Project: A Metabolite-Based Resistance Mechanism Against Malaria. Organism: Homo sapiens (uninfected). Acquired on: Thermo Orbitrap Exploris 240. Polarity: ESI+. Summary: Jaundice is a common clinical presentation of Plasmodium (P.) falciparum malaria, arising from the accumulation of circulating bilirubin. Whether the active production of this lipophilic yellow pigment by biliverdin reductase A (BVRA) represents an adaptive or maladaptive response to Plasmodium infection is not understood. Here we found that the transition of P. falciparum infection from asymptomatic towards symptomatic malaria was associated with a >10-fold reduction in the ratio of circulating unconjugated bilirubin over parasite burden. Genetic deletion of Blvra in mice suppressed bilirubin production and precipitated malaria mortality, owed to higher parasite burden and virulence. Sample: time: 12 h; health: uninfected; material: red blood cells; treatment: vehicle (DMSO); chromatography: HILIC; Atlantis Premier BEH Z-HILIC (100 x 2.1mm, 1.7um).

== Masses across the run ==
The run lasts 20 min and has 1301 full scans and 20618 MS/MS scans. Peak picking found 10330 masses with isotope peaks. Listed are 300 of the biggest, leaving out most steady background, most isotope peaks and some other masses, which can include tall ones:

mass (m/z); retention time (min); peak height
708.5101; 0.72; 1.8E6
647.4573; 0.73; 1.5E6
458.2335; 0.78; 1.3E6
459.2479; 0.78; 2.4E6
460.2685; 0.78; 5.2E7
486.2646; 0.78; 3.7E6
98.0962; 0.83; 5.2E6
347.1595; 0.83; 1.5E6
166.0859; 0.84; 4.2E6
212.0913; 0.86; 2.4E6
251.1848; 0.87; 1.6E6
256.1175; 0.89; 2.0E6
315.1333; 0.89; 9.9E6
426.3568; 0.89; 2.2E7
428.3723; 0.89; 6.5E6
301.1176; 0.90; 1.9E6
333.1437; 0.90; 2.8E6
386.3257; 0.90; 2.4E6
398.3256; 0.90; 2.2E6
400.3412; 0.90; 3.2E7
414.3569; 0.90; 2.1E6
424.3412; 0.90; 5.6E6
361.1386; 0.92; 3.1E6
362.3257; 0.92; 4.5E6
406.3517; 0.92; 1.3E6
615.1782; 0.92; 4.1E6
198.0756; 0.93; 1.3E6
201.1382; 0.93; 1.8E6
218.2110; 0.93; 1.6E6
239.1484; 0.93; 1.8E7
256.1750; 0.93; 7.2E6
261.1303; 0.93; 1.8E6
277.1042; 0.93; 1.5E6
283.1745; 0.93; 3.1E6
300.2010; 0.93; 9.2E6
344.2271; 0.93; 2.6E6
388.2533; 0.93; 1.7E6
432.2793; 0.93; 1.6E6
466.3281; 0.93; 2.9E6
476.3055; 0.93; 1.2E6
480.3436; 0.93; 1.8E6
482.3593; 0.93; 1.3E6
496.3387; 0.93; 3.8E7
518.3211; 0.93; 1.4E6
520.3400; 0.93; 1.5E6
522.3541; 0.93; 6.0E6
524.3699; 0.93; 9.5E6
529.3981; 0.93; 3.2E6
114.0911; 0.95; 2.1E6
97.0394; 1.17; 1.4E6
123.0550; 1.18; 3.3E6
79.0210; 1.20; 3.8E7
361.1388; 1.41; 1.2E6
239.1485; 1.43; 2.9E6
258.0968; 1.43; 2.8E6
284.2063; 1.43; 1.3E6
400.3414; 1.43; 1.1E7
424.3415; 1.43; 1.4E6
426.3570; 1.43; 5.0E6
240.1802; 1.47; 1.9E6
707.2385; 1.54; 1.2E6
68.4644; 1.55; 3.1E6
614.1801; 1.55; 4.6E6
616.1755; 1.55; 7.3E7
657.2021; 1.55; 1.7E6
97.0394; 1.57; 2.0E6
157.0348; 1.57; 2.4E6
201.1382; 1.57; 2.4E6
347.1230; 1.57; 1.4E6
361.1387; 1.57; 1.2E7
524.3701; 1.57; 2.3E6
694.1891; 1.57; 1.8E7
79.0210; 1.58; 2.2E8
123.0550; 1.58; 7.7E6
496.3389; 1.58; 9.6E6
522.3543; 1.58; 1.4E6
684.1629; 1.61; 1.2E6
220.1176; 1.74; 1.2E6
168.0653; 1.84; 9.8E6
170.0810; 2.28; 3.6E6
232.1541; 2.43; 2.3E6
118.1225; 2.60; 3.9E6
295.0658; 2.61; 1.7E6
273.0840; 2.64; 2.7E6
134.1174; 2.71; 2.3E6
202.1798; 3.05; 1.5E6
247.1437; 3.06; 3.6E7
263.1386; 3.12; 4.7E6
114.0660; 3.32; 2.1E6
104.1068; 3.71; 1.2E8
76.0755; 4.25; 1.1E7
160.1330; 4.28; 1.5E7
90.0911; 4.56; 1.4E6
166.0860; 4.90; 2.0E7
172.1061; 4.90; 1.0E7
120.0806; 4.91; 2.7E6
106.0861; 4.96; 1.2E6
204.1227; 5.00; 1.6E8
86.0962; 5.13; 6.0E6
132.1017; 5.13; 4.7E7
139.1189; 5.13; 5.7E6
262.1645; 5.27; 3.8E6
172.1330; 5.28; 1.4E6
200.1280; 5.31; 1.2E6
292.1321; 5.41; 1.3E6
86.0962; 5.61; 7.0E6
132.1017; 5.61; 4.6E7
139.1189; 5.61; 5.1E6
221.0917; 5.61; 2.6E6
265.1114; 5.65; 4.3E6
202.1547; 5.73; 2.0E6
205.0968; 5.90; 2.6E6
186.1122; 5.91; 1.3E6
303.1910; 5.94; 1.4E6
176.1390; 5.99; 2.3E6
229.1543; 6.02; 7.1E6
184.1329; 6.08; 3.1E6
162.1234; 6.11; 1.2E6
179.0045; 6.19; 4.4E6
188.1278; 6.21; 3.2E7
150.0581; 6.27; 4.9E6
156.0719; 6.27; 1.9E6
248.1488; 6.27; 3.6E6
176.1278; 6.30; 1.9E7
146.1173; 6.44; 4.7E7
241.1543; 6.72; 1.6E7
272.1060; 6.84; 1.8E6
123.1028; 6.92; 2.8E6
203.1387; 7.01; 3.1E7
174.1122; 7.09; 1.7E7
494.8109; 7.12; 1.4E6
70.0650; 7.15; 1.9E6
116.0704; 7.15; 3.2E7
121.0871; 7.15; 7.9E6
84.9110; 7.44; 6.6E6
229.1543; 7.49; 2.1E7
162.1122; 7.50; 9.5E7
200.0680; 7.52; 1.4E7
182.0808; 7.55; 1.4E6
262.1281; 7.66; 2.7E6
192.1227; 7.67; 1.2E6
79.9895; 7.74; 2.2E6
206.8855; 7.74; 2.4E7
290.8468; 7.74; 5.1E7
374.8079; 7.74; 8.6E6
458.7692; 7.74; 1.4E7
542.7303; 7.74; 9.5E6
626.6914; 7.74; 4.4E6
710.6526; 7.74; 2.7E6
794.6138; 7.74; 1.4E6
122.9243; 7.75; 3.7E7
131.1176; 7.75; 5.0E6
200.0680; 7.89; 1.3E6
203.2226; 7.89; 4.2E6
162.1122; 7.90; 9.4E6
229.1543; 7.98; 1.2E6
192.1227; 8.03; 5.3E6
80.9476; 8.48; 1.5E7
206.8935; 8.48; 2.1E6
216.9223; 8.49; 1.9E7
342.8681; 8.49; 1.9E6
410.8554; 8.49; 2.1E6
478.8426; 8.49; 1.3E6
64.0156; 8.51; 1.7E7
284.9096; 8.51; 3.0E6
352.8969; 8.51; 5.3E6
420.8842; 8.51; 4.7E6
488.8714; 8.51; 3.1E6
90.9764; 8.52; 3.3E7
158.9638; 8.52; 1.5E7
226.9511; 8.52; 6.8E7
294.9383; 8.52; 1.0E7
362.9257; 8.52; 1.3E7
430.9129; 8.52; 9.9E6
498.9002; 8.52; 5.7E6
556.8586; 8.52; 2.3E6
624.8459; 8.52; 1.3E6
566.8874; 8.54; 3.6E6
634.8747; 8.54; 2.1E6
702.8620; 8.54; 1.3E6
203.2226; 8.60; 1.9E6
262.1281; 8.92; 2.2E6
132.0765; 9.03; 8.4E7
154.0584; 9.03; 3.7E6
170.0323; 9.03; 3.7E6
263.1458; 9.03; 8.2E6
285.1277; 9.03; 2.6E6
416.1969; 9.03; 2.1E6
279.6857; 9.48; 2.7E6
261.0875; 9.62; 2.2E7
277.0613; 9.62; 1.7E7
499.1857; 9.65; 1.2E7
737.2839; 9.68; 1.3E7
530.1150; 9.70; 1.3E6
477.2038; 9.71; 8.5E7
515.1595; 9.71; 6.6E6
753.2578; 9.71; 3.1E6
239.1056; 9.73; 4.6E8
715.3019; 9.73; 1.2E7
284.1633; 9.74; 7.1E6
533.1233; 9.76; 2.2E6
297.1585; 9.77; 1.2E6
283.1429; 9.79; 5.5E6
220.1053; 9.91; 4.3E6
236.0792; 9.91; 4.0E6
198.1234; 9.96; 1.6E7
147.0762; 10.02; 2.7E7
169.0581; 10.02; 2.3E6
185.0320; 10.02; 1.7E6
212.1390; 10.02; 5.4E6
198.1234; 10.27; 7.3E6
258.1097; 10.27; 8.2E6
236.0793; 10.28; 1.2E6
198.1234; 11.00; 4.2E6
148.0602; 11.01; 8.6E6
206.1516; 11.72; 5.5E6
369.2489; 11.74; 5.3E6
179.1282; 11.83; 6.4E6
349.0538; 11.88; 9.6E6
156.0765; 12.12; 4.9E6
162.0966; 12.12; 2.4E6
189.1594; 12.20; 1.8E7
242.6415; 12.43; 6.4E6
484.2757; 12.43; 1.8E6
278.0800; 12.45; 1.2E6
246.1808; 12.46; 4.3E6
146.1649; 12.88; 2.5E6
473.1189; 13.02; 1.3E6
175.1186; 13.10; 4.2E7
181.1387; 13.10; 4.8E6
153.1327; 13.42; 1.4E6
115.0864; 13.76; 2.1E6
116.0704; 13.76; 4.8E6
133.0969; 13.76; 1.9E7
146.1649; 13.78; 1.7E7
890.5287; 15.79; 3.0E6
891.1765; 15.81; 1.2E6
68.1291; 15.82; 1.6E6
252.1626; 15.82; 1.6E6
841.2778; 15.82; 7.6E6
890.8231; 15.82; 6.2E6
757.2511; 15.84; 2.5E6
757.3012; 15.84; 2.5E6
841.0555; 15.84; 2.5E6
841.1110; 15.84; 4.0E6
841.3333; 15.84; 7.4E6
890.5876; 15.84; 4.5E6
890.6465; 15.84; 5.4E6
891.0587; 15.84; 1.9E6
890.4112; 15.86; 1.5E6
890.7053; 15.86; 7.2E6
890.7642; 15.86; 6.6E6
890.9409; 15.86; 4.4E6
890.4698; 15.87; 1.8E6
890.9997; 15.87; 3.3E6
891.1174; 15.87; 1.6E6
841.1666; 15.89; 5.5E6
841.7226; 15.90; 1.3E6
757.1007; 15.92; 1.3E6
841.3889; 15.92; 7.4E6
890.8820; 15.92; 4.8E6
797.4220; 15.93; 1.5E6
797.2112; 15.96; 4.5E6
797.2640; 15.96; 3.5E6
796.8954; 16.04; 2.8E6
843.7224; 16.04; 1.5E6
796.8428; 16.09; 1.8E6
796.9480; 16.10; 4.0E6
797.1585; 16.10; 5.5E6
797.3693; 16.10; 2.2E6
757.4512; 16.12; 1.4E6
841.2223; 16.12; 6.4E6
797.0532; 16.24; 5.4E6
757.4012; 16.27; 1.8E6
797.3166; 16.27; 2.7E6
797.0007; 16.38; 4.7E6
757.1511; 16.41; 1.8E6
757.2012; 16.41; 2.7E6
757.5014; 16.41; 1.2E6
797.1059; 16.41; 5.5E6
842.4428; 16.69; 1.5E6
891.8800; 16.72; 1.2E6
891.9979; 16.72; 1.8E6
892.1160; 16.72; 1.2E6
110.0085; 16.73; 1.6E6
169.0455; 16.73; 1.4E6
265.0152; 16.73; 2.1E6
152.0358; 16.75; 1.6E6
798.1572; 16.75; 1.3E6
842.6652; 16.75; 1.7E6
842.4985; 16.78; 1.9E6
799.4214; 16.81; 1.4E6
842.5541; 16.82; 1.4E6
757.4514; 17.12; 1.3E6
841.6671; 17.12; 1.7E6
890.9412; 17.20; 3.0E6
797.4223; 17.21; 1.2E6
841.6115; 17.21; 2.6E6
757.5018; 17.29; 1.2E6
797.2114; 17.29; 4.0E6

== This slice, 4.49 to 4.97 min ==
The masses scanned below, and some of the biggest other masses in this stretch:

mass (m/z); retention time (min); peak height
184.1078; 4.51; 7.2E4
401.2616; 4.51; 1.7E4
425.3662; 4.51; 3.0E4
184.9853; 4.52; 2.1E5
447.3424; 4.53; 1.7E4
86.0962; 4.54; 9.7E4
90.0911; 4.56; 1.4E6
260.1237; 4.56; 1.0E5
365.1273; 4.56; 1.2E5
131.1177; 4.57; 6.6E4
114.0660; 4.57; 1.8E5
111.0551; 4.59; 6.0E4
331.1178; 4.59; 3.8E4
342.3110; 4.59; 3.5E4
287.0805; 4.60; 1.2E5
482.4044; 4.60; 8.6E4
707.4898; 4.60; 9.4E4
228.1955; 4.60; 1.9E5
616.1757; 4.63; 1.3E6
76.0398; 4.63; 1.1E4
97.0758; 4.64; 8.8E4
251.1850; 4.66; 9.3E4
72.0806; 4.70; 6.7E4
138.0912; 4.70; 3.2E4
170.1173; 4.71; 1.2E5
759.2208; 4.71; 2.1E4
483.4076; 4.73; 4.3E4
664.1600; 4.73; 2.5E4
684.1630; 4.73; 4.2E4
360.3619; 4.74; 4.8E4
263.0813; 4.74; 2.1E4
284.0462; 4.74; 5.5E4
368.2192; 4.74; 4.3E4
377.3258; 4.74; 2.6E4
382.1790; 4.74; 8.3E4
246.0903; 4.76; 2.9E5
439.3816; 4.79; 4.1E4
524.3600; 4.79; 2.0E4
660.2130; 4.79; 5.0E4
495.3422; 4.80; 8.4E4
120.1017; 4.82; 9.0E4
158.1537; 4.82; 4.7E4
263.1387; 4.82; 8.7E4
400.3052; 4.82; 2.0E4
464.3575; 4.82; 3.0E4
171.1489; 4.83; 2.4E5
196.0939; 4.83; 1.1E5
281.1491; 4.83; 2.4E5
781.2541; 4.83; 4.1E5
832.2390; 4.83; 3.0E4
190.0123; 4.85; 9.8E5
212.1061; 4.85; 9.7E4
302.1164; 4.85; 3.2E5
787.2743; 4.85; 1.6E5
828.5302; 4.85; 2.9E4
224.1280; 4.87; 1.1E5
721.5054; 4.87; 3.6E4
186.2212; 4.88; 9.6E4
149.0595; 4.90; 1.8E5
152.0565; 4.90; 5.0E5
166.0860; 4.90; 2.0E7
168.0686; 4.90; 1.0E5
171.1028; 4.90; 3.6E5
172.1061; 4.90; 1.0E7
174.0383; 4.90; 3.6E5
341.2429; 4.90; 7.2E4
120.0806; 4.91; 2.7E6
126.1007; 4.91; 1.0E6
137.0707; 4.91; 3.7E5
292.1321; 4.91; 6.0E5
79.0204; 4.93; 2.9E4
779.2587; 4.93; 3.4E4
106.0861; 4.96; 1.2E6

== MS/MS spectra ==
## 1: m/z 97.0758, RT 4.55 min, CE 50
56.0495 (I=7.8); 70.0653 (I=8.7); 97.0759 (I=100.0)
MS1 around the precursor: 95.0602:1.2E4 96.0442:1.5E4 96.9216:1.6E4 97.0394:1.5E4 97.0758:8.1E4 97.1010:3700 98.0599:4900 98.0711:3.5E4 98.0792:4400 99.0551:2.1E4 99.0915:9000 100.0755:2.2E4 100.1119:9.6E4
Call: Ion formula C5H9N2+; adduct and structure open.

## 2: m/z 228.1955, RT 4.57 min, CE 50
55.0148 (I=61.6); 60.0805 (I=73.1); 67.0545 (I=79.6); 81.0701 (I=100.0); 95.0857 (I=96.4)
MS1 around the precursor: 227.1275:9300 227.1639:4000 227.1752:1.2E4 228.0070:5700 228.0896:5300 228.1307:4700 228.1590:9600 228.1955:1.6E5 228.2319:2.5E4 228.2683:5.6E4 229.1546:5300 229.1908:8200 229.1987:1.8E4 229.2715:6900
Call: C13H26NO2+; most likely C13H25NO2 as [M+H]+. No structure assigned.

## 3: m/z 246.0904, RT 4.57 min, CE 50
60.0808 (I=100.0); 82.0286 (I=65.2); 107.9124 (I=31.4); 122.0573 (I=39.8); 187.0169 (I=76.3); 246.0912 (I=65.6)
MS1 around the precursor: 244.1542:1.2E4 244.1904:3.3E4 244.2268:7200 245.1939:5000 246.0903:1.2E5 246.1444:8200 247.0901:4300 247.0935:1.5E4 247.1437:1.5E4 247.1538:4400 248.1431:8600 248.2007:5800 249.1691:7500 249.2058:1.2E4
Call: Precursor loses C3H9N to 187.0169. Ion formula C9H16N3O3S+; adduct and structure open. Likely class: Carboxylic acids and derivatives. This scan alone may not settle the call.
Structure candidates for C9H15N3O3S [M+H]+, most likely first: C[N+](C)(C)C(CC1NC(=S)NC1=O)C(=O)[O-] (in silico) 0.07; C[N+](C)(C)C(C(=O)[O-])C(O)c1c[nH]c(=S)[nH]1 0.05; not listed 0.88

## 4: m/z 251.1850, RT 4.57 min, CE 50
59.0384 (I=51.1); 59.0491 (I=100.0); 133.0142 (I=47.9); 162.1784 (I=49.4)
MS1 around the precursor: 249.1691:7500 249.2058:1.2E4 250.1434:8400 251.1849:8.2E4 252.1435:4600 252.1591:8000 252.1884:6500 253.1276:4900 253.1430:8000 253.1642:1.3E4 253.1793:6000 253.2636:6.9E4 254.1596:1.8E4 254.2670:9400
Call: Ion formula probably C12H27O5+. This scan alone may not settle the call.

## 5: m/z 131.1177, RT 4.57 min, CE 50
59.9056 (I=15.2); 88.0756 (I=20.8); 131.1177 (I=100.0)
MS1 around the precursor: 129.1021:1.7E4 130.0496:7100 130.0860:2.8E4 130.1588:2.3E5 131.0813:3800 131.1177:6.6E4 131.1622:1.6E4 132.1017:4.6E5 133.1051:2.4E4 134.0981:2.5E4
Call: C6H15N2O+; most likely C6H14N2O as [M+H]+. No structure assigned. This scan alone may not settle the call.

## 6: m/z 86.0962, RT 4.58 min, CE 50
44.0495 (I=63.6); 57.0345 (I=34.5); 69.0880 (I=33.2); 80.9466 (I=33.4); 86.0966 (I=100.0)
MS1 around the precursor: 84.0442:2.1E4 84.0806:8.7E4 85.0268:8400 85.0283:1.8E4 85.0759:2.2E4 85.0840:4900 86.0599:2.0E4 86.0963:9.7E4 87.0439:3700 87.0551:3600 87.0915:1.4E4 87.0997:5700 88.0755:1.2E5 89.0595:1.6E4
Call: Precursor loses C3H6 to 44.0495. Ion formula C5H12N+; adduct and structure open. May be an in-source fragment.

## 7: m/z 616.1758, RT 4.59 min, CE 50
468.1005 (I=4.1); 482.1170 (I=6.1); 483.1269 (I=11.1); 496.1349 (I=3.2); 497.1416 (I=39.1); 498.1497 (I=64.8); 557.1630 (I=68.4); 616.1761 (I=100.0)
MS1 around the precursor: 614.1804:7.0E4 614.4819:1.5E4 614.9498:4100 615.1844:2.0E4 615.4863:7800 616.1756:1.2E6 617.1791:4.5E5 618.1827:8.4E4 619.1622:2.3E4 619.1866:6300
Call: Tentative formulas, best first: C28H30N3O13+, score 0.30. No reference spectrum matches.

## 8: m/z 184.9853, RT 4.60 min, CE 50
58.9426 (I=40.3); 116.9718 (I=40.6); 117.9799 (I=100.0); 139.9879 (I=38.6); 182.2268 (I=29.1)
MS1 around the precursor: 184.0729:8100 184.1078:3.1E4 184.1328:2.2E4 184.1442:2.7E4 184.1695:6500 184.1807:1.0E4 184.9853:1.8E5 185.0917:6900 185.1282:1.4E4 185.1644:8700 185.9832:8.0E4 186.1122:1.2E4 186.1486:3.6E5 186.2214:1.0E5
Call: Likely inorganic or metal-containing ion.

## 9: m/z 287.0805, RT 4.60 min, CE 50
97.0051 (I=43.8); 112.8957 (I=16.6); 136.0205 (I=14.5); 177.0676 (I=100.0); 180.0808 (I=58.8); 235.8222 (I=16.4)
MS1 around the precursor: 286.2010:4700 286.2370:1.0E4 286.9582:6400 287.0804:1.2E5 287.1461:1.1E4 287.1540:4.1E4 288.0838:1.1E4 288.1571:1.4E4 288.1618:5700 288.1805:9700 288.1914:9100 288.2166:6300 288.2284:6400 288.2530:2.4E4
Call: [M+H]+ of C9H20O6P2; best candidate, uncertain: CCC1(COP(C)(=O)OC)COP(C)(=O)OC1. This scan alone may not settle the call.
Structure candidates for C9H20O6P2 [M+H]+, most likely first: CCC1(COP(C)(=O)OC)COP(C)(=O)OC1 0.56; not listed 0.44

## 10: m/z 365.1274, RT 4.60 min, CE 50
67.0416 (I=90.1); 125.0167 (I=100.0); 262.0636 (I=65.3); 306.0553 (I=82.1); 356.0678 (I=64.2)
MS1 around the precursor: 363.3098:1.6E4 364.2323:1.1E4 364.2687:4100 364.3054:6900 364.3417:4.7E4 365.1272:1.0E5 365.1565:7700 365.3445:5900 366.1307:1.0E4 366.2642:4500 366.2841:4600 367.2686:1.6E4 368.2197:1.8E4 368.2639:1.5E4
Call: Precursor loses C3H9N to 306.0553. C16H21N4O4S+; most likely C16H20N4O4S as [M+H]+. No structure assigned.
Structure candidates for C16H20N4O4S [M+H]+, most likely first: Hydroxytorasemide, CC(C)NC(=O)NS(=O)(=O)c1cnccc1Nc1cccc(CO)c1 0.27; 4'-hydroxy torasemide, Cc1cc(Nc2ccncc2S(=O)(=O)NC(=O)NC(C)C)ccc1O 0.18; not listed 0.55

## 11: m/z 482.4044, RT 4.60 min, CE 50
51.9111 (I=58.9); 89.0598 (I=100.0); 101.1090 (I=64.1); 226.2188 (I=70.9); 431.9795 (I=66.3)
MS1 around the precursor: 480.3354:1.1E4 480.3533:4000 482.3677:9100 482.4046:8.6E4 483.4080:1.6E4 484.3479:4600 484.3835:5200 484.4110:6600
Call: Ion formula C25H56NO7+; adduct and structure open. This scan alone may not settle the call. Some main peaks are unassigned, so the spectrum may be mixed.

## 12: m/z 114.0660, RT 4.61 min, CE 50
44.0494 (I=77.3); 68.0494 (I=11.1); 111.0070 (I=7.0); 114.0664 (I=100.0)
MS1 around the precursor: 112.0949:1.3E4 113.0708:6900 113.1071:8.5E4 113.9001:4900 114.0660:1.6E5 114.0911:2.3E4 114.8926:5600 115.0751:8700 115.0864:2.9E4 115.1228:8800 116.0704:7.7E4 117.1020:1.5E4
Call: C4H8N3O+; most likely C4H7N3O as [M+H]+. No structure assigned.
Structure candidates for C4H7N3O [M+H]+, most likely first: Creatinine, CN1CC(=O)NC1=N 0.37; not listed 0.63

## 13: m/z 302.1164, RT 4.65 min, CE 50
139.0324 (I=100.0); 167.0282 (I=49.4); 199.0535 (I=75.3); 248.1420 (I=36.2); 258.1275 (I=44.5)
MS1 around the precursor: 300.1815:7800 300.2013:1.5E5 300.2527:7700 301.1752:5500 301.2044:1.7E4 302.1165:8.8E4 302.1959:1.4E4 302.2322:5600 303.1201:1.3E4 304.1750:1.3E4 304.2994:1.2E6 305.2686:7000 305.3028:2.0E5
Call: Precursor loses CO2 to 258.1275. C12H20N3O4S+; most likely C12H19N3O4S as [M+H]+. No structure assigned. Likely class: Carboxylic acids and derivatives.
Structure candidates for C12H19N3O4S [M+H]+, most likely first: COC(=O)CSc1ncc(CC(C(=O)[O-])[N+](C)(C)C)[nH]1 (in silico) 0.20; not listed 0.80

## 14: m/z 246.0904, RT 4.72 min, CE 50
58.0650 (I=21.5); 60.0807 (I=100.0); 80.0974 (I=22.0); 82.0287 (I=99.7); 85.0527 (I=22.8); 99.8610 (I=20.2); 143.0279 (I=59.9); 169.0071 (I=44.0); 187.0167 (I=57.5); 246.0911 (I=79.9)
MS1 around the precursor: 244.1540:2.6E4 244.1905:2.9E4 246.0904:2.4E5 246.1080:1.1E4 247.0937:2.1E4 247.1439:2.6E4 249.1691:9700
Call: Ion formula C9H16N3O3S+; adduct and structure open. Likely class: Carboxylic acids and derivatives.
Structure candidates for C9H15N3O3S [M+H]+, most likely first: C[N+](C)(C)C(CC1NC(=S)NC1=O)C(=O)[O-] (in silico) 0.08; C[N+](C)(C)C(C(=O)[O-])C(O)c1c[nH]c(=S)[nH]1 0.06; not listed 0.86

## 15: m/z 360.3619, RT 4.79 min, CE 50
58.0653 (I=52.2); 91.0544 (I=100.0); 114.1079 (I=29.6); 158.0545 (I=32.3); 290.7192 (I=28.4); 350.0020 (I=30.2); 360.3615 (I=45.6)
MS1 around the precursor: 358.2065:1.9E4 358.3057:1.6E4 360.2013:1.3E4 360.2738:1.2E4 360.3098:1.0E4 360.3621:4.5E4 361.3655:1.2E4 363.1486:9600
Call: Ion formula C25H46N+; adduct and structure open. Likely class: Benzene and substituted derivatives.

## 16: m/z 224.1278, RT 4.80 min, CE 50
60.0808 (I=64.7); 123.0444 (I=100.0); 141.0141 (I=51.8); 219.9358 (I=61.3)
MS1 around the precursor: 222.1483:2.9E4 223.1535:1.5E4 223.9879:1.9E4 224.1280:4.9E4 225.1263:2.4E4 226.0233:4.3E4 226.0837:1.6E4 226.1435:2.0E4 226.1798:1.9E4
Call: Ion formula C12H18NO3+; adduct and structure open.

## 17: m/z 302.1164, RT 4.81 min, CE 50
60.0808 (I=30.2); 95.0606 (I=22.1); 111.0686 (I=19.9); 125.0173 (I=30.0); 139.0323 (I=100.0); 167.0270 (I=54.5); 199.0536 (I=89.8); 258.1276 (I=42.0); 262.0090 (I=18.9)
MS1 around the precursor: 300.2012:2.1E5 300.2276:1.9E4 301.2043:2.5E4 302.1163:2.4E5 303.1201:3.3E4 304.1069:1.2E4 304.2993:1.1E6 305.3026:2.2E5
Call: C12H20N3O4S+; most likely C12H19N3O4S as [M+H]+. No structure assigned.
Structure candidates for C12H19N3O4S [M+H]+, most likely first: COC(=O)CSc1ncc(CC(C(=O)[O-])[N+](C)(C)C)[nH]1 (in silico) 0.20; not listed 0.80

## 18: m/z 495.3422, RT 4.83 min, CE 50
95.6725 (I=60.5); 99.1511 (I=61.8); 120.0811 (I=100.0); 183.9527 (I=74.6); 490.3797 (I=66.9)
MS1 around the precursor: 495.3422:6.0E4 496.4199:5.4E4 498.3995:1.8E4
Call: Ion formula probably C27H47N2O6+. This scan alone may not settle the call. Some main peaks are unassigned, so the spectrum may be mixed.

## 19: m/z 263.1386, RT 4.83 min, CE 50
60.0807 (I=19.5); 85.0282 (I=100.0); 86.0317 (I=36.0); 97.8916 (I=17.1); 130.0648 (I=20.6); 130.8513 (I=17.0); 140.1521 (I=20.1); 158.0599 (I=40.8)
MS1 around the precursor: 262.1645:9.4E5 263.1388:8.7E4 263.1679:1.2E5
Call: Ion formula probably C14H19N2O3+. This scan alone may not settle the call. The spectrum may be mixed.

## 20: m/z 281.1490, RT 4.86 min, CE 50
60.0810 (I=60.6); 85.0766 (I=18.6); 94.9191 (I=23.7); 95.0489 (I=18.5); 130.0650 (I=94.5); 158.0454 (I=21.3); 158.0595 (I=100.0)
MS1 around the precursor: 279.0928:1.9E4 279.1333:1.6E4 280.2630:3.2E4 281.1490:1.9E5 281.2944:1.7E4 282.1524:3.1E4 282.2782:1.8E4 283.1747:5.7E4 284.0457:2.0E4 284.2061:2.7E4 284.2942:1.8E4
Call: Ion formula probably C14H21N2O4+. This ion alone may not settle the call.

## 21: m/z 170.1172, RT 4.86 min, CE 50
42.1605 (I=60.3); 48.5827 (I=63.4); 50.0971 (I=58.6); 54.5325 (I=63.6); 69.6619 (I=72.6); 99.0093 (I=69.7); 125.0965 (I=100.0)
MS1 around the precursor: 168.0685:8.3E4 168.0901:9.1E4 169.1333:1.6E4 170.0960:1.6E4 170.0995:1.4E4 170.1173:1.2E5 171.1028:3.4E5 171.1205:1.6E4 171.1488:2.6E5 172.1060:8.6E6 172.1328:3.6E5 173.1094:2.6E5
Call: Precursor loses CH3NO to 125.0965. Ion formula C9H16NO2+; adduct and structure open. This scan alone may not settle the call. Some main peaks are unassigned, so the spectrum may be mixed.

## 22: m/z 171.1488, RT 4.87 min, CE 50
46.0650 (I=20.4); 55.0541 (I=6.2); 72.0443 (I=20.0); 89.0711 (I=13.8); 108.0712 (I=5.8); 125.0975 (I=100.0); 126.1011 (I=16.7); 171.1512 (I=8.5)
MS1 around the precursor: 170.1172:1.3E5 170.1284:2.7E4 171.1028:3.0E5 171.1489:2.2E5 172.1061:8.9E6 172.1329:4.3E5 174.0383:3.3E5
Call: Ion formula C9H19N2O+; adduct and structure open. This scan alone may not settle the call. The spectrum may be mixed.

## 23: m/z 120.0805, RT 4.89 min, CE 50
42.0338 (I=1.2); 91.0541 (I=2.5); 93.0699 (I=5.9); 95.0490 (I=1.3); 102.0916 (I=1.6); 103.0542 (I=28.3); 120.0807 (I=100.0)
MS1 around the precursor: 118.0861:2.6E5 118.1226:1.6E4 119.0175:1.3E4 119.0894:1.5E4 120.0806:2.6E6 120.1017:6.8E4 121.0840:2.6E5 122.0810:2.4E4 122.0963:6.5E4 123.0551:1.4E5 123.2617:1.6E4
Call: Ion formula C8H10N+; adduct and structure open. May be an in-source fragment.

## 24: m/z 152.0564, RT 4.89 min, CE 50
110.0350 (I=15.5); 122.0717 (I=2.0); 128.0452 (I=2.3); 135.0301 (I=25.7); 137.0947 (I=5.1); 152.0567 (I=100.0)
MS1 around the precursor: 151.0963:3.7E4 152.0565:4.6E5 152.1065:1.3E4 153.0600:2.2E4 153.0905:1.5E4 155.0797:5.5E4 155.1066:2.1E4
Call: Ion formula C5H6N5O+; adduct and structure open.

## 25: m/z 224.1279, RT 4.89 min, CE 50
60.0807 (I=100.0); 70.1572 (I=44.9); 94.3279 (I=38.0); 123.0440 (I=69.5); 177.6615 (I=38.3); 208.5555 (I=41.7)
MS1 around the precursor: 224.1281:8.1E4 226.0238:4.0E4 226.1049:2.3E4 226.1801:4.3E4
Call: Ion formula C12H18NO3+; adduct and structure open.

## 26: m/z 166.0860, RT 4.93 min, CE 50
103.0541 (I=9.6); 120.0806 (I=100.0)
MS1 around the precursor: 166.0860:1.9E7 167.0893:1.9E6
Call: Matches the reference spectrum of Phenylalanine. Formula C9H11NO2, ion [M+H]+, structure NC(Cc1ccccc1)C(=O)O. Class: Carboxylic acids and derivatives.

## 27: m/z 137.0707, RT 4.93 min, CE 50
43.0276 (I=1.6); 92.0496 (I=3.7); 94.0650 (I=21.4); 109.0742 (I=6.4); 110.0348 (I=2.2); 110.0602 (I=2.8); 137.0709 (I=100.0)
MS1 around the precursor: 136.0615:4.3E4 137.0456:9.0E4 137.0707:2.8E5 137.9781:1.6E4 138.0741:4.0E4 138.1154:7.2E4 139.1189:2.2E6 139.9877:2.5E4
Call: Ion formula C7H9N2O+; adduct and structure open.

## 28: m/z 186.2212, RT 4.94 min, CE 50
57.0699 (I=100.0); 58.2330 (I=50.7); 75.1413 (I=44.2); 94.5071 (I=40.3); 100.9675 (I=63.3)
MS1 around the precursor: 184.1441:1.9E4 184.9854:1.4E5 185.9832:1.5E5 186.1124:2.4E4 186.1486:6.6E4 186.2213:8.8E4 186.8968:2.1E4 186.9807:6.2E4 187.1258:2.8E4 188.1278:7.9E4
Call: Ion formula C12H28N+; adduct and structure open. The spectrum may be mixed.

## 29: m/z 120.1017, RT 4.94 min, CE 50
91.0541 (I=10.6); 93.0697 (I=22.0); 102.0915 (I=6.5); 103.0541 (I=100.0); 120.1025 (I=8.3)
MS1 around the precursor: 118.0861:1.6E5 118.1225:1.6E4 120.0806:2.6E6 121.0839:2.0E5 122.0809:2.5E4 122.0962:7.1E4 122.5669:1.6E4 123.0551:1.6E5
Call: Ion formula probably C5H14NO2+. This scan alone may not settle the call. The spectrum may be mixed.

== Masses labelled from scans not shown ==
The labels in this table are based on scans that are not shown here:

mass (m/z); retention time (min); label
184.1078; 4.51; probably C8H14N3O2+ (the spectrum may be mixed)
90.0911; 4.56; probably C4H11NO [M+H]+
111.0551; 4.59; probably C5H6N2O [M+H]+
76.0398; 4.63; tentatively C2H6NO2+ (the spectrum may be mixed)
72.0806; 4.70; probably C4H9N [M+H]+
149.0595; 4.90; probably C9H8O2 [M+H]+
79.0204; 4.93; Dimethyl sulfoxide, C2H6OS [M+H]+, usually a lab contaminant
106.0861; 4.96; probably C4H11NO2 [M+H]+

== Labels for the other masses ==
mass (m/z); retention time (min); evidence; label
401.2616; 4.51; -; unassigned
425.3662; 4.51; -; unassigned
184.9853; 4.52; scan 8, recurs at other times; probably an inorganic or metal-containing ion (perhaps background, or a peak's tail)
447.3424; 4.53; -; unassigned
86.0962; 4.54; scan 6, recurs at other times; probably C5H12N+ (perhaps background, or a peak's tail)
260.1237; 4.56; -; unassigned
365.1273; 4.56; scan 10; probably C16H20N4O4S [M+H]+
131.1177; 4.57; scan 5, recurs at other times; probably C6H14N2O [M+H]+ (perhaps background, or a peak's tail)
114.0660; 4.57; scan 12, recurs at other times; probably C4H7N3O [M+H]+ (perhaps background, or a peak's tail)
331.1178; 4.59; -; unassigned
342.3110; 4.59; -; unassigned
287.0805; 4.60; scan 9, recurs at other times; tentatively CCC1(COP(C)(=O)OC)COP(C)(=O)OC1, C9H20O6P2 [M+H]+, usually a lab contaminant (perhaps background, or a peak's tail)
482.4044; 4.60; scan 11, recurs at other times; probably C25H56NO7+ (the spectrum may be mixed) (perhaps background, or a peak's tail)
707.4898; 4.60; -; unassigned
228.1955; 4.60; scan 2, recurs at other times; probably C13H25NO2 [M+H]+ (perhaps background, or a peak's tail)
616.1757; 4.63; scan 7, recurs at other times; unassigned (perhaps background, or a peak's tail)
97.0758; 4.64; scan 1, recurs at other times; C5H9N2+ (perhaps background, or a peak's tail)
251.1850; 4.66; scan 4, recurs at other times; tentatively C12H27O5+ (perhaps background, or a peak's tail)
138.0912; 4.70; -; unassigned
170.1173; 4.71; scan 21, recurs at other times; probably C9H16NO2+ (the spectrum may be mixed) (perhaps background, or a peak's tail)
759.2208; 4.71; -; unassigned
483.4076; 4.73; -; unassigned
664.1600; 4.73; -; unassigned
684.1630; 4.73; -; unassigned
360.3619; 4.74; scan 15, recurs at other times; C25H46N+ (perhaps background, or a peak's tail)
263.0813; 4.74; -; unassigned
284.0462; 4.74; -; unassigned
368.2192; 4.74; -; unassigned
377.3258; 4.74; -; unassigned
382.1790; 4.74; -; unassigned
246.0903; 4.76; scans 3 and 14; probably C9H16N3O3S+
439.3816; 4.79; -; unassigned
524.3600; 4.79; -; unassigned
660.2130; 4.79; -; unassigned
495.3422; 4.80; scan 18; tentatively C27H47N2O6+ (the spectrum may be mixed)
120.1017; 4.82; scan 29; tentatively C5H14NO2+ (the spectrum may be mixed)
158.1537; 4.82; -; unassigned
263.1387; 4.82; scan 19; tentatively C14H19N2O3+ (the spectrum may be mixed)
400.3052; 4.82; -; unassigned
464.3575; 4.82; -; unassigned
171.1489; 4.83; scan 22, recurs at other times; probably C9H19N2O+ (the spectrum may be mixed) (perhaps background, or a peak's tail)
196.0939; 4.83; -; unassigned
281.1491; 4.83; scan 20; tentatively C14H21N2O4+
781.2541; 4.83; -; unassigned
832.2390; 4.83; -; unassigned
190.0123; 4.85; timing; probably [M+K]+ of the molecule that gives 152.0565 (C5H5N5O)
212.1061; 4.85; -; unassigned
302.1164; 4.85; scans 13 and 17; probably C12H19N3O4S [M+H]+
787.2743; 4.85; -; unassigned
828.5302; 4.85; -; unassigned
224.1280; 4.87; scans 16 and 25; C12H18NO3+
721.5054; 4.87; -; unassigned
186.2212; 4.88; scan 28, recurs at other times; probably C12H28N+ (the spectrum may be mixed) (perhaps background, or a peak's tail)
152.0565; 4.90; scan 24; C5H6N5O+, which with 174.0383 and 190.0123 fits [M+H]+ of C5H5N5O
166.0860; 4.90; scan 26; putatively Phenylalanine, C9H11NO2 [M+H]+
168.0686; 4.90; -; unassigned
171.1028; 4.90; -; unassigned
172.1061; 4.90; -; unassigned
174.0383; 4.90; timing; probably [M+Na]+ of the molecule that gives 152.0565 (C5H5N5O)
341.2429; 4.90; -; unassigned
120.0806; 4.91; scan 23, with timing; C8H10N+, probably an in-source fragment of the molecule that gives 166.0860 (putatively Phenylalanine)
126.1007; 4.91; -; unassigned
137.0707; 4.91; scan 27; C7H9N2O+
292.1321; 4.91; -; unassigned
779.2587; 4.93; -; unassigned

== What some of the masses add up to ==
- At 4.90 min, 2 masses probably come from one molecule, putatively Phenylalanine (C9H11NO2): 166.0860 [M+H]+ and 120.0806 fragment.
- At 4.90 min, 3 masses probably come from one molecule, C5H5N5O: 152.0565 [M+H]+, 174.0383 [M+Na]+ and 190.0123 [M+K]+.